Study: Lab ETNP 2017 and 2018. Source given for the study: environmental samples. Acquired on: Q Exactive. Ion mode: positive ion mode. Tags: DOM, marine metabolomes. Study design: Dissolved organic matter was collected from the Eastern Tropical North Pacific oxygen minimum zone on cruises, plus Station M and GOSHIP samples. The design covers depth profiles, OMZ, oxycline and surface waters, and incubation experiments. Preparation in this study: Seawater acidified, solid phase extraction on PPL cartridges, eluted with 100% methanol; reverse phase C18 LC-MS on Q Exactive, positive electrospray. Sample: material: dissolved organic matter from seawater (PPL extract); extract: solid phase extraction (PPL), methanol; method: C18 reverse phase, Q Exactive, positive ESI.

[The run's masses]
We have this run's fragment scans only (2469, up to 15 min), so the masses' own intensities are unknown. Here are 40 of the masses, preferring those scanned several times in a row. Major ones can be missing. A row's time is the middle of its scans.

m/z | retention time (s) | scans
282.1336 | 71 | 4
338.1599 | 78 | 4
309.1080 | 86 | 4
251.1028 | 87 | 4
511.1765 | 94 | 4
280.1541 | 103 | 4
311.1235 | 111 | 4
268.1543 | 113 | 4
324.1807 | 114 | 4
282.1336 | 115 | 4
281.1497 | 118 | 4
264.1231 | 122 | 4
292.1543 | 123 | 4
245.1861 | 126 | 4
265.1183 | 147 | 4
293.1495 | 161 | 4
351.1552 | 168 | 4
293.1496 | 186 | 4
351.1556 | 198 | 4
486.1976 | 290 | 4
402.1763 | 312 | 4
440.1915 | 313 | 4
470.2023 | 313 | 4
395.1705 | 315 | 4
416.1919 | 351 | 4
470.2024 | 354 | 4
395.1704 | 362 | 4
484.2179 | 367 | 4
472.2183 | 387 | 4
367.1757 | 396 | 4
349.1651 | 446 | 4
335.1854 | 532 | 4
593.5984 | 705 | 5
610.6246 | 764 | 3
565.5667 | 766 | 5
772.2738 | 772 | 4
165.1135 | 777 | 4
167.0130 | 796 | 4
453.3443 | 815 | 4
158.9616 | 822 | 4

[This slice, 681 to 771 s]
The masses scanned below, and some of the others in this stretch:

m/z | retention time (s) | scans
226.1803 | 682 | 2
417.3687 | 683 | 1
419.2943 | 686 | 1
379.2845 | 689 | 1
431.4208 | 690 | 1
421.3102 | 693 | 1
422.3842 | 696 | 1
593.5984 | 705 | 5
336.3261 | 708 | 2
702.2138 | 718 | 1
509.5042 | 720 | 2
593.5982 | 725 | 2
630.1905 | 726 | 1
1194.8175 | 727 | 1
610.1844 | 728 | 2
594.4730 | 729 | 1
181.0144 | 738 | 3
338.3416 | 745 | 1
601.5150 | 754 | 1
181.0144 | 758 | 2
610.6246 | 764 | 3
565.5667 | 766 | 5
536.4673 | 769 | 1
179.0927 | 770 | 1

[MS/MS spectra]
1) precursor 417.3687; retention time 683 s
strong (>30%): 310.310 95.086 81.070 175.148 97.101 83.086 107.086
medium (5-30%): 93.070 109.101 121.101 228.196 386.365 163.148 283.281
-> Tentative formulas, best first: C23H49N2O4+, score 0.61. Under C23H49N2O4+: assigned ions: 310.310 C20H40NO+, 228.196 C13H26NO2+, 175.148 C13H19+, 163.148 C12H19+, 121.101 C9H13+, 109.101 C8H13+, 107.086 C8H11+, 97.101 C7H13+, 95.086 C7H11+, 93.070 C7H9+, 83.086 C6H11+, 81.070 C6H9+. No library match.

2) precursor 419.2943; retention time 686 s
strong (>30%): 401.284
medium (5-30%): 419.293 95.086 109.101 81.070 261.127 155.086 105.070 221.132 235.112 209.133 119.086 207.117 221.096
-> The ion is C29H39O2+. Confidence 0.91.
Peaks: 81.070 = C6H9+ | 95.086 = C7H11+ | 105.070 = C8H9+ | 109.101 = C8H13+ | 119.086 = C9H11+ | 155.086 = C12H11+ | 207.117 = C16H15+ | 209.133 = C16H17+ | 221.096 = C16H13O+ loss of C13H26O | 221.132 = C17H17+ loss of C12H22O2 | 235.112 = C17H15O+ loss of C12H24O | 261.127 = C19H17O+ loss of C10H22O | 401.284 = C29H37O+ loss of H2O | 419.293 = C29H39O2+ precursor

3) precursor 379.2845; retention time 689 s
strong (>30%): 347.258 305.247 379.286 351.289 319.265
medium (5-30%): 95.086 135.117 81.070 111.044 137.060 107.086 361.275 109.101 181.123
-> The ion is C23H39O4+. Confidence 0.99.
Peaks: 81.070 = C6H9+ | 95.086 = C7H11+ | 107.086 = C8H11+ | 109.101 = C8H13+ | 111.044 = C6H7O2+ | 135.117 = C10H15+ | 137.060 = C8H9O2+ | 181.123 = C11H17O2+ loss of C12H22O2 | 305.247 = C20H33O2+ loss of C3H6O2 | 319.265 = C21H35O2+ loss of C2H4O2 | 347.258 = C22H35O3+ loss of CH4O | 351.289 = C22H39O3+ loss of CO | 361.275 = C23H37O3+ loss of H2O | 379.286 = C23H39O4+ precursor

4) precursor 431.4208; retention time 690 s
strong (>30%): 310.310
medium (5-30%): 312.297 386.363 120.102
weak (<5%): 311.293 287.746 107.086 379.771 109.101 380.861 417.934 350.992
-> Precursor loses C2H7N to 386.363. By mass alone: 120.102 C5H14NO2+. Formula: undetermined. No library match.

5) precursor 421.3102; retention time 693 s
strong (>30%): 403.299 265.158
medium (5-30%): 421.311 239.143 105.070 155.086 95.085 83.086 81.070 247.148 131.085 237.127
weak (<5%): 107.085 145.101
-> The ion is C29H41O2+. Confidence 0.99.
Peaks: 81.070 = C6H9+ | 83.086 = C6H11+ | 95.085 = C7H11+ | 105.070 = C8H9+ | 107.085 = C8H11+ | 131.085 = C10H11+ | 145.101 = C11H13+ | 155.086 = C12H11+ | 237.127 = C17H17O+ loss of C12H24O | 239.143 = C17H19O+ loss of C12H22O | 247.148 = C19H19+ loss of C10H22O2 | 265.158 = C19H21O+ loss of C10H20O | 403.299 = C29H39O+ loss of H2O | 421.311 = C29H41O2+ precursor

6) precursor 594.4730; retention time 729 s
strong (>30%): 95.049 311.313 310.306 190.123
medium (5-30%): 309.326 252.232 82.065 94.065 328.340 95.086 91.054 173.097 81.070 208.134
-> Tentative composition C35H64NO6+. Another ion of the same compound would help confirm this. Confidence 0.52.
Peaks: 81.070 = C6H9+ | 82.065 = C5H8N+ | 91.054 = C7H7+ | 94.065 = C6H8N+ | 95.049 = C6H7O+ | 95.086 = C7H11+ | 173.097 = C12H13O+ | 190.123 = C12H16NO+ | 208.134 = C12H18NO2+ | 252.232 = C16H30NO+

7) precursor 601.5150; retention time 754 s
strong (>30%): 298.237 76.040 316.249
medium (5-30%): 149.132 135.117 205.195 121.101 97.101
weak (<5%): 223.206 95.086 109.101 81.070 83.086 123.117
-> Tentative formulas, best first: C34H69N2O6+, score 0.74. Under C34H69N2O6+: fragment formulas: 316.249 C17H34NO4+, 298.237 C17H32NO3+, 205.195 C15H25+, 149.132 C11H17+, 135.117 C10H15+, 121.101 C9H13+, 97.101 C7H13+, 76.040 C2H6NO2+. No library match.

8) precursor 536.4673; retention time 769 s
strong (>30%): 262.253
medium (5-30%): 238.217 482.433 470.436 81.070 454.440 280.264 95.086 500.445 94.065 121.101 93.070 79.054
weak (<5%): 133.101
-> Lipid Cer 33:3;O3 (C33H61NO4, [M+H]+); chains and positions are not fixed. Confidence 0.91.
Peaks: 79.054 = C6H7+ | 81.070 = C6H9+ | 93.070 = C7H9+ | 94.065 = C6H8N+ | 95.086 = C7H11+ | 121.101 = C9H13+ | 133.101 = C10H13+ | 238.217 = C15H28NO+ | 262.253 = C18H32N+ | 280.264 = C18H34NO+ | 454.440 = C32H56N+ | 470.436 = C32H56NO+ | 500.445 = C33H58NO2+ loss of 2 H2O

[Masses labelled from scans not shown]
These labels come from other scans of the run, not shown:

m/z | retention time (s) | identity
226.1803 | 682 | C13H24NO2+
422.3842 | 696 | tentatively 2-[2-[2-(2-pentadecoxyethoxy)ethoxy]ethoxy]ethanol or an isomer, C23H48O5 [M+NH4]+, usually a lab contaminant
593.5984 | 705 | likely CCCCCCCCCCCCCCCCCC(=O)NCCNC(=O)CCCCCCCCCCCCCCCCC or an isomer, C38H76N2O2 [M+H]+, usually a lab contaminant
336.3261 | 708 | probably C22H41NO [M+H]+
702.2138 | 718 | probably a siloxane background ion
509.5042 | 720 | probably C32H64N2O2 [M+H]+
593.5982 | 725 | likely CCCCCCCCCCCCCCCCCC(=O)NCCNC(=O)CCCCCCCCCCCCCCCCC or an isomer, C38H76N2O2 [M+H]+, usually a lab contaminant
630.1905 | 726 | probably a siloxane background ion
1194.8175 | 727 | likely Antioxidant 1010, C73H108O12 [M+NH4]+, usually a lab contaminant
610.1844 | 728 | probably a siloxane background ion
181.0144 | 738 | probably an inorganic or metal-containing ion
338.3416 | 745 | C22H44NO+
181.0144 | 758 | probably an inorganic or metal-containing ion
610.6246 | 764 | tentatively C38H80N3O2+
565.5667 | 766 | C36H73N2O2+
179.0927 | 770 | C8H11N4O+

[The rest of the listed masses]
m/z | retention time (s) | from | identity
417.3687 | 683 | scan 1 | unassigned
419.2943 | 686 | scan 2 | C29H39O2+
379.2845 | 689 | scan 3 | C23H39O4+
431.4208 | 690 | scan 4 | unassigned
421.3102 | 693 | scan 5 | C29H41O2+
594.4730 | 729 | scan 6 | tentatively C35H64NO6+
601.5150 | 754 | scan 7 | unassigned
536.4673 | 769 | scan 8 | Cer 33:3;O3, C33H61NO4 [M+H]+